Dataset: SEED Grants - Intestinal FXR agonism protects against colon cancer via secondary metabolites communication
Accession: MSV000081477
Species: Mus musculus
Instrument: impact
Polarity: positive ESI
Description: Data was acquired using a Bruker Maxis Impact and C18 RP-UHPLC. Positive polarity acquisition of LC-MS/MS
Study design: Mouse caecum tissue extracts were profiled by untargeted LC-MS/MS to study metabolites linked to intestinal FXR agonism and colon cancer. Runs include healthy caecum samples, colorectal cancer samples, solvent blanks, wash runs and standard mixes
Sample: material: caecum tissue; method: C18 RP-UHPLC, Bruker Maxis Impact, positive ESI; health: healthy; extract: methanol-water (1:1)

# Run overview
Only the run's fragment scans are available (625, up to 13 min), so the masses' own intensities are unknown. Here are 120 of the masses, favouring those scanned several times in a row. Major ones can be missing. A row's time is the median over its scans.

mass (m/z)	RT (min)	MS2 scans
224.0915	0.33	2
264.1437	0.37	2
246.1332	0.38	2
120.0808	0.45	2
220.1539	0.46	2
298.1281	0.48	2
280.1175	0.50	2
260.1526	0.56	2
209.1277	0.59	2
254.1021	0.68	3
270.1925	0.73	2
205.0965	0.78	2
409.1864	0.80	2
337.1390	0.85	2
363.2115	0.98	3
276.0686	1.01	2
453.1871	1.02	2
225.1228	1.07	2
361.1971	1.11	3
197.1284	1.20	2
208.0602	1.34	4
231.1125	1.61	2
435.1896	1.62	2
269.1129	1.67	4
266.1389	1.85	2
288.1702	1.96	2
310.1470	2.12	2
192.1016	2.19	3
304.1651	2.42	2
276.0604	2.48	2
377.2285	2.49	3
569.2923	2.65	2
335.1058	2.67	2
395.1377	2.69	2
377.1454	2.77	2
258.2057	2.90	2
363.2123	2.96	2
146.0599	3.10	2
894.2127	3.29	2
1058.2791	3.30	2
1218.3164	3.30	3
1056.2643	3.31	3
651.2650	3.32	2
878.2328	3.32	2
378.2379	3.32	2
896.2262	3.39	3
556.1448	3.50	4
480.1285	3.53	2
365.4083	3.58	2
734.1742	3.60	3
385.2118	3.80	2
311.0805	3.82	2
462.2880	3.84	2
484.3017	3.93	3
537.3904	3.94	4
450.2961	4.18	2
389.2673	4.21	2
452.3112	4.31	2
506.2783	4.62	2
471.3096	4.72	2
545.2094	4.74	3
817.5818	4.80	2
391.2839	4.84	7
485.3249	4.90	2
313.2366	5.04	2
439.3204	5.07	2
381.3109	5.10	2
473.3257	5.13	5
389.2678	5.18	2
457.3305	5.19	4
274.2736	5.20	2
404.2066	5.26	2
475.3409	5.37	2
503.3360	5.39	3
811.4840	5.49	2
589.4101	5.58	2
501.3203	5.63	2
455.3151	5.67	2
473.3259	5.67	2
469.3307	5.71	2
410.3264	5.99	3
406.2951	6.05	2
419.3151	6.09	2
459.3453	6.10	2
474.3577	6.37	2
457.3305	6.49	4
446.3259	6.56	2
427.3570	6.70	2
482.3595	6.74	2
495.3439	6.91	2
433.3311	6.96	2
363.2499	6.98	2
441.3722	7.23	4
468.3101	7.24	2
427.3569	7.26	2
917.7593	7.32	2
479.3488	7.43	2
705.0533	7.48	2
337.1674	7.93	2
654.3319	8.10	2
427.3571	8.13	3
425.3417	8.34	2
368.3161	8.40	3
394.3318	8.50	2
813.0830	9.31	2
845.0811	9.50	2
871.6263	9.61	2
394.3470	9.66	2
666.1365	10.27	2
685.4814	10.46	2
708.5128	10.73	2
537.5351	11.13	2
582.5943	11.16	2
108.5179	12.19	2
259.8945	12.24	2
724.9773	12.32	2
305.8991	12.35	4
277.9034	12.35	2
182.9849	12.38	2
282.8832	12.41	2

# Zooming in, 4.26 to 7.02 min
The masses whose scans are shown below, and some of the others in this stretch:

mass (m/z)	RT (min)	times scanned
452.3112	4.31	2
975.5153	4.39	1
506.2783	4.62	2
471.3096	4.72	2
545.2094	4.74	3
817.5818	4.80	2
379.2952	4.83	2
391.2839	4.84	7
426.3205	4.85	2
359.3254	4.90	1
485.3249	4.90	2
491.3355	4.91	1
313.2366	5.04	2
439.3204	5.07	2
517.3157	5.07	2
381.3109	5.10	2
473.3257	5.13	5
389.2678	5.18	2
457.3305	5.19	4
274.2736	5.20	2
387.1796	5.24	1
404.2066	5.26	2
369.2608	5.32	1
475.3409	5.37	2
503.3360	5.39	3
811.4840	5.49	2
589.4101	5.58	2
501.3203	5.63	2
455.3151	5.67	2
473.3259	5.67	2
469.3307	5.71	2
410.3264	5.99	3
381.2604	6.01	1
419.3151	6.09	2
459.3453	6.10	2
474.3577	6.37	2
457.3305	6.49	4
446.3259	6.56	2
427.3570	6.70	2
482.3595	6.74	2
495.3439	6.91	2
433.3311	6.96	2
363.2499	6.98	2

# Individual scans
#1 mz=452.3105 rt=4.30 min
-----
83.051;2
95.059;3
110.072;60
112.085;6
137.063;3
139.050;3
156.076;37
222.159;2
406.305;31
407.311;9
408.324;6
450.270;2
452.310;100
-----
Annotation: C24H42N3O5+; most likely C24H41N3O5 as [M+H]+. No structure assigned. Estimated probability 0.92. Likely class: Carboxylic acids and derivatives.
Structure candidates for C24H41N3O5 [M+H]+, most likely first:
  O=C(O)CCCCCCCCCCCCCCCCC(=O)NC(Cc1cnc[nH]1)C(=O)O (in silico) (0.12)
  O=C(CCCCCCCC1OC1CCCCCCCCO)NC(Cc1cnc[nH]1)C(=O)O (in silico) (0.04)
  none of these (0.84)
Annotated peaks:
  m/z 452.310 C24H42N3O5+ (precursor)
  m/z 406.305 C23H40N3O3+ (loss of CH2O2)
  m/z 222.159 C12H20N3O+
  m/z 156.076 C6H10N3O2+
  m/z 139.050 C6H7N2O2+
  m/z 110.072 C5H8N3+

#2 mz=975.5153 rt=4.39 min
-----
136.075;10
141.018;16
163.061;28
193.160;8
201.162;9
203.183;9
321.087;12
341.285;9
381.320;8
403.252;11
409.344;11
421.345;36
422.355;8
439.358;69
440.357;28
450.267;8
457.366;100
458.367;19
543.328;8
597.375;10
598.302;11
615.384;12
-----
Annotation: C48H79O20+; most likely C48H78O20 as [M+H]+. No structure assigned. Estimated probability 0.78.
Annotated peaks:
  m/z 457.366 C30H49O3+
  m/z 439.358 C30H47O2+
  m/z 421.345 C30H45O+
  m/z 141.018 C6H5O4+

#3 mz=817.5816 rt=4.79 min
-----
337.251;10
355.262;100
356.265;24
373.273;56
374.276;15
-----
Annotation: Composition C48H81O10+; not identified further. Estimated probability 1.00. Likely class: Steroids and steroid derivatives.
Annotated peaks:
  m/z 373.273 C24H37O3+
  m/z 355.262 C24H35O2+
  m/z 337.251 C24H33O+

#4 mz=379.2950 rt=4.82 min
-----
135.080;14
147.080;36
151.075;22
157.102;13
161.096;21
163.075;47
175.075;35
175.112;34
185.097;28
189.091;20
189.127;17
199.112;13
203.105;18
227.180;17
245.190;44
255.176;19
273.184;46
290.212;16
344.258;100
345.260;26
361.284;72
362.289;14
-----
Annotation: Tentative composition C22H39N2O3+. Estimated probability 0.54.
Annotated peaks:
  m/z 361.284 C22H37N2O2+ (loss of H2O)
  m/z 344.258 C22H34NO2+ (loss of H2O + NH3)
  m/z 290.212 C18H28NO2+ (loss of C4H11NO)
  m/z 245.190 C17H25O+ (loss of C5H14N2O2)
  m/z 199.112 C14H15O+
  m/z 189.127 C13H17O+ (loss of C9H22N2O2)
  m/z 189.091 C12H13O2+
  m/z 185.097 C13H13O+
  m/z 175.112 C12H15O+
  m/z 175.075 C11H11O2+
  m/z 163.075 C10H11O2+
  m/z 161.096 C11H13O+
  m/z 157.102 C12H13+
  m/z 151.075 C9H11O2+
  m/z 147.080 C10H11O+
  m/z 135.080 C9H11O+

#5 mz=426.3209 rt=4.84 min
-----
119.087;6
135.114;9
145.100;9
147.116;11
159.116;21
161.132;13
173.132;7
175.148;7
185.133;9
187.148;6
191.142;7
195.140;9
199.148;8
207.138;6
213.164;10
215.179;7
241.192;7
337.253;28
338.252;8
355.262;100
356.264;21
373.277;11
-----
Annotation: cholic acid, CC(CCC(=O)O)C1CCC2C3C(O)CC4CC(O)CCC4(C)C3CC(O)C12C or a close isomer (C24H40O5, [M+NH4]+). Estimated probability 0.94. Likely class: Steroids and steroid derivatives.
Structure candidates for C24H40O5 [M+NH4]+, most likely first:
  cholic acid, CC(CCC(=O)O)C1CCC2C3C(O)CC4CC(O)CCC4(C)C3CC(O)C12C (0.43)
  Muricholic acid, CC(CCC(=O)O)C1CCC2C3C(O)C(O)C4CC(O)CCC4(C)C3CCC12C (0.10)
  CC(CCC(=O)O)C1C(O)CC2C3C(O)CC4CCCCC4(C)C3CC(O)C21C (0.07)
  CC(CCC(=O)O)C1CC(O)C2C3CCC4CC(O)CCC4(C)C3C(O)CC12C (0.05)
  1,3,12-Trihydroxycholan-24-oic acid, CC(CCC(=O)O)C1CCC2C3CCC4CC(O)CC(O)C4(C)C3CC(O)C12C (0.04)
  none of these (0.31)
Annotated peaks:
  m/z 355.262 C24H35O2+
  m/z 337.253 C24H33O+
  m/z 215.179 C16H23+
  m/z 213.164 C16H21+
  m/z 207.138 C13H19O2+
  m/z 199.148 C15H19+
  m/z 191.142 C13H19O+
  m/z 187.148 C14H19+
  m/z 185.133 C14H17+
  m/z 175.148 C13H19+
  m/z 173.132 C13H17+
  m/z 161.132 C12H17+
  m/z 159.116 C12H15+
  m/z 147.116 C11H15+

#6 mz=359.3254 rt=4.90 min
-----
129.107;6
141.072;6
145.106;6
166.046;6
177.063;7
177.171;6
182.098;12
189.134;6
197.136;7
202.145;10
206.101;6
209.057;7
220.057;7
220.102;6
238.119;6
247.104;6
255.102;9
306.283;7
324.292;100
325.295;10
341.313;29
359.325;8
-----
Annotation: Tentative composition C20H43N2O3+. A better scan would help confirm this.

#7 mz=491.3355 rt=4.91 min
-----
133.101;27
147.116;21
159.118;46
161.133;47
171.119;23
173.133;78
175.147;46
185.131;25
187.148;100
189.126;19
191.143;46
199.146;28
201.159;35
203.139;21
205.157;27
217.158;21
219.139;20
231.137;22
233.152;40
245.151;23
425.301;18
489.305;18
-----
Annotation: Composition C29H47O6+; not identified further.

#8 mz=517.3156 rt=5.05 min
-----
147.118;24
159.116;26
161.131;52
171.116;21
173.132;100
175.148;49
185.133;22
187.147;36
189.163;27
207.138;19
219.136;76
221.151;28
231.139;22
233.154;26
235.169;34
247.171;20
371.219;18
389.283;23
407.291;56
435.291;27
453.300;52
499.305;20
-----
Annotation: C30H45O7+; most likely C30H44O7 as [M+H]+. No structure assigned. Estimated probability 0.95.
Annotated peaks:
  m/z 499.305 C30H43O6+ (loss of H2O)
  m/z 453.300 C29H41O4+ (loss of CH2O2 + H2O)
  m/z 389.283 C28H37O+
  m/z 235.169 C15H23O2+
  m/z 233.154 C15H21O2+
  m/z 207.138 C13H19O2+
  m/z 185.133 C14H17+
  m/z 175.148 C13H19+
  m/z 173.132 C13H17+
  m/z 171.116 C13H15+
  m/z 159.116 C12H15+

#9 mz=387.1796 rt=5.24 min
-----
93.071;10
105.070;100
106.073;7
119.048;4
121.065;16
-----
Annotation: [M+H]+ of C22H26O6; best candidate, uncertain: Cc1ccc(C2OC3COC(c4ccc(C)cc4)OC3C(C(O)CO)O2)cc1. Estimated probability 0.51.
Structure candidates for C22H26O6 [M+H]+, most likely first:
  Cc1ccc(C2OC3COC(c4ccc(C)cc4)OC3C(C(O)CO)O2)cc1 (0.51)
  Cc1ccc(C2OCC(C3OC(c4ccc(C)cc4)OC3C(O)CO)O2)cc1 (0.05)
  Cc1ccc(C2OCC(C(O)C(O)C3COC(c4ccc(C)cc4)O3)O2)cc1 (0.04)
  none of these (0.40)
Annotated peaks:
  m/z 121.065 C8H9O+
  m/z 119.048 C8H7O+
  m/z 105.070 C8H9+

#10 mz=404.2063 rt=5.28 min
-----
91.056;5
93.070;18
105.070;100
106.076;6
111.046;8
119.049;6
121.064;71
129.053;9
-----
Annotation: Appears at about the same time as scan 9, and the two masses fit one molecule, C22H26O6, as [M+H]+ there and [M+NH4]+ here. That would make the ion C22H30NO6+.
Structure candidates for C22H26O6 [M+NH4]+, most likely first:
  Cc1ccc(C2OC3COC(c4ccc(C)cc4)OC3C(C(O)CO)O2)cc1 (0.46)
  Cc1ccc(C2OCC(C(O)C(O)C3COC(c4ccc(C)cc4)O3)O2)cc1 (0.08)
  Cc1ccccc1C1OC2COC(c3ccccc3C)OC2C(C(O)CO)O1 (0.05)
  Cc1ccc(C2OCC(C3OC(c4ccc(C)cc4)OC3C(O)CO)O2)cc1 (0.05)
  none of these (0.36)
Annotated peaks:
  m/z 121.064 C8H9O+
  m/z 119.049 C8H7O+
  m/z 105.070 C8H9+
  m/z 93.070 C7H9+

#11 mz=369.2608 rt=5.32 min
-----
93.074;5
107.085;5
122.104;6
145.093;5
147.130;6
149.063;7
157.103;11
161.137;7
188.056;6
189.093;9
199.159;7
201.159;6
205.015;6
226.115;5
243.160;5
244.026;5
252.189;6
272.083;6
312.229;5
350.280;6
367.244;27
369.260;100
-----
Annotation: Fragments with one fitting formula: 107.085 C8H11+. Formula: undetermined. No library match.

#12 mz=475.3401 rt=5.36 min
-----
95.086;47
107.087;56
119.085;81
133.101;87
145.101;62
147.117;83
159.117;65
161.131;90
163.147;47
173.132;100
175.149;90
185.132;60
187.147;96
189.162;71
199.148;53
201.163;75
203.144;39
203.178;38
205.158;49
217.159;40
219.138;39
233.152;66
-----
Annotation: C29H47O5+; most likely C29H46O5 as [M+H]+. No structure assigned. Estimated probability 0.91. Likely class: Prenol lipids.
Annotated peaks:
  m/z 219.138 C14H19O2+
  m/z 217.159 C15H21O+
  m/z 205.158 C14H21O+
  m/z 201.163 C15H21+
  m/z 199.148 C15H19+
  m/z 187.147 C14H19+
  m/z 185.132 C14H17+
  m/z 175.149 C13H19+
  m/z 173.132 C13H17+
  m/z 163.147 C12H19+
  m/z 159.117 C12H15+
  m/z 147.117 C11H15+
  m/z 145.101 C11H13+
  m/z 133.101 C10H13+
  m/z 119.085 C9H11+
  m/z 95.086 C7H11+

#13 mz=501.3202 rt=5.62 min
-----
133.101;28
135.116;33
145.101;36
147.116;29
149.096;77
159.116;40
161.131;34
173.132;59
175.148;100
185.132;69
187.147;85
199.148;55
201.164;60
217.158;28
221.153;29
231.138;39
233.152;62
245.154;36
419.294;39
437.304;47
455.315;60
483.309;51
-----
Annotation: Composition C30H45O6+; not identified further. Estimated probability 1.00.
Annotated peaks:
  m/z 483.309 C30H43O5+ (loss of H2O)
  m/z 455.315 C29H43O4+ (loss of CH2O2)
  m/z 437.304 C29H41O3+ (loss of CH2O2 + H2O)
  m/z 419.294 C29H39O2+
  m/z 245.154 C16H21O2+
  m/z 233.152 C15H21O2+
  m/z 231.138 C15H19O2+
  m/z 221.153 C14H21O2+
  m/z 217.158 C15H21O+
  m/z 201.164 C15H21+
  m/z 199.148 C15H19+
  m/z 187.147 C14H19+
  m/z 185.132 C14H17+
  m/z 175.148 C13H19+
  m/z 173.132 C13H17+
  m/z 159.116 C12H15+
  m/z 149.096 C10H13O+
  m/z 147.116 C11H15+
  m/z 145.101 C11H13+
  m/z 135.116 C10H15+
  m/z 133.101 C10H13+

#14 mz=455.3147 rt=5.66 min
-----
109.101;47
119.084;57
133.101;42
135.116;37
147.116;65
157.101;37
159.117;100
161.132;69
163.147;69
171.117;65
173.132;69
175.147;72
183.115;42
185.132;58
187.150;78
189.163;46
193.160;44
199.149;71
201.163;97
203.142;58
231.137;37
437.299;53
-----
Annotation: Composition C29H43O4+; not identified further. Estimated probability 0.99.
Annotated peaks:
  m/z 231.137 C15H19O2+
  m/z 203.142 C14H19O+
  m/z 201.163 C15H21+
  m/z 199.149 C15H19+
  m/z 189.163 C14H21+
  m/z 185.132 C14H17+
  m/z 175.147 C13H19+
  m/z 173.132 C13H17+
  m/z 171.117 C13H15+
  m/z 163.147 C12H19+
  m/z 161.132 C12H17+
  m/z 159.117 C12H15+
  m/z 157.101 C12H13+
  m/z 147.116 C11H15+
  m/z 135.116 C10H15+
  m/z 133.101 C10H13+
  m/z 119.084 C9H11+
  m/z 109.101 C8H13+

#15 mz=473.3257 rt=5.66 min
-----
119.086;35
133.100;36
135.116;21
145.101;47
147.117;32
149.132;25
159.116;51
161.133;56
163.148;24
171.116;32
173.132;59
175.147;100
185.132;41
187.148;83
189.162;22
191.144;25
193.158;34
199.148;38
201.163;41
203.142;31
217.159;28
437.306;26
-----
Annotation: C29H45O5+; most likely C29H44O5 as [M+H]+. No structure assigned. Estimated probability 0.90.
Annotated peaks:
  m/z 437.306 C29H41O3+ (loss of 2 H2O)
  m/z 217.159 C15H21O+
  m/z 203.142 C14H19O+
  m/z 201.163 C15H21+
  m/z 199.148 C15H19+
  m/z 193.158 C13H21O+
  m/z 191.144 C13H19O+
  m/z 187.148 C14H19+
  m/z 185.132 C14H17+
  m/z 175.147 C13H19+
  m/z 173.132 C13H17+
  m/z 163.148 C12H19+
  m/z 161.133 C12H17+
  m/z 159.116 C12H15+
  m/z 149.132 C11H17+
  m/z 147.117 C11H15+
  m/z 145.101 C11H13+
  m/z 135.116 C10H15+
  m/z 133.100 C10H13+
  m/z 119.086 C9H11+

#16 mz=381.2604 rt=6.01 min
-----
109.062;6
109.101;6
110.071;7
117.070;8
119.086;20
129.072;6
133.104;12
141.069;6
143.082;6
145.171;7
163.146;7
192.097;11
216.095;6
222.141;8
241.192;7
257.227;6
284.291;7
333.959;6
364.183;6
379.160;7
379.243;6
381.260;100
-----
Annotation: Fragments with one fitting formula: 141.069 C11H9+, 119.086 C9H11+, 117.070 C9H9+, 110.071 C5H8N3+, 109.101 C8H13+. Formula candidates: C26H37S+, score 0.10. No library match.

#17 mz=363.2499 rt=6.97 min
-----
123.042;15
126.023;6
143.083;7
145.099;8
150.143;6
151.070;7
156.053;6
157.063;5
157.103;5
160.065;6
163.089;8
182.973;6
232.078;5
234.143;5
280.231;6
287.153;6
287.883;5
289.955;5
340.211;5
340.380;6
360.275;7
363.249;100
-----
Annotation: Tentative composition C20H36NaO4+.

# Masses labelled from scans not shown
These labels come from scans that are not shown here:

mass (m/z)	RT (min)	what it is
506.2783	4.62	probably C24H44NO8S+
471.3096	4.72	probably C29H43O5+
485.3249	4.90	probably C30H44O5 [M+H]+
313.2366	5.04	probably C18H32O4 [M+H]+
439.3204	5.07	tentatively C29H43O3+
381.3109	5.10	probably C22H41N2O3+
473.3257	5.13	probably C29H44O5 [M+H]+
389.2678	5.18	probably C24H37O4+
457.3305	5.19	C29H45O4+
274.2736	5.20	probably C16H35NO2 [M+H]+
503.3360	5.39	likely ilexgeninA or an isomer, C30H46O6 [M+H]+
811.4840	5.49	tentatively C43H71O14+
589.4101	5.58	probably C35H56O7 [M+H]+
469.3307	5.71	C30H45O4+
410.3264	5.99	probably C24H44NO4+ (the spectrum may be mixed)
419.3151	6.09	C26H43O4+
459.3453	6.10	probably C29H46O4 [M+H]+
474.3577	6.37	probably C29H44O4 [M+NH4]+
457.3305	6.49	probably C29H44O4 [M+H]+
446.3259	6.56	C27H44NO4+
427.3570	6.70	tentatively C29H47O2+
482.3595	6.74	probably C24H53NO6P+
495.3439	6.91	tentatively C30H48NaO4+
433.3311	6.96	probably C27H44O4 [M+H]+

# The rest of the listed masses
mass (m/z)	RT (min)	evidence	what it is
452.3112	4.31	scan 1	probably C24H41N3O5 [M+H]+
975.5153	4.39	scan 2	probably C48H78O20 [M+H]+
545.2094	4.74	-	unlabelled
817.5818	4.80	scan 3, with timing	probably [2M+H]+ of the molecule that gives 426.3205 (cholic acid or an isomer)
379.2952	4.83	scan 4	tentatively C22H39N2O3+
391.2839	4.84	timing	probably [M+H-H2O]+ of the molecule that gives 426.3205 (cholic acid or an isomer)
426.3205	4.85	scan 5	cholic acid or an isomer, C24H40O5 [M+NH4]+
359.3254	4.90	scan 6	tentatively C20H43N2O3+
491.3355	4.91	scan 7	probably C29H47O6+
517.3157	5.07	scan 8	probably C30H44O7 [M+H]+
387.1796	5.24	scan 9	tentatively Cc1ccc(C2OC3COC(c4ccc(C)cc4)OC3C(C(O)CO)O2)cc1, C22H26O6 [M+H]+
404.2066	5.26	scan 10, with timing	probably [M+NH4]+ of the molecule that gives 387.1796 (C22H26O6)
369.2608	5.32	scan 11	unlabelled
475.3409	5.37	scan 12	probably C29H46O5 [M+H]+
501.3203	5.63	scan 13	C30H45O6+
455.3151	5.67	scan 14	C29H43O4+
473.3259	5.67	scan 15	probably C29H44O5 [M+H]+
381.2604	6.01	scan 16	unlabelled
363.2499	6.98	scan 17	tentatively C20H36NaO4+

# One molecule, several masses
- At 4.85 min, 3 masses probably come from one molecule, cholic acid or an isomer (C24H40O5): 426.3205 [M+NH4]+, 391.2839 [M+H-H2O]+ and 817.5818 [2M+H]+.
- At 5.24 min, 2 masses probably come from one molecule, tentatively Cc1ccc(C2OC3COC(c4ccc(C)cc4)OC3C(C(O)CO)O2)cc1 (C22H26O6): 387.1796 [M+H]+ and 404.2066 [M+NH4]+.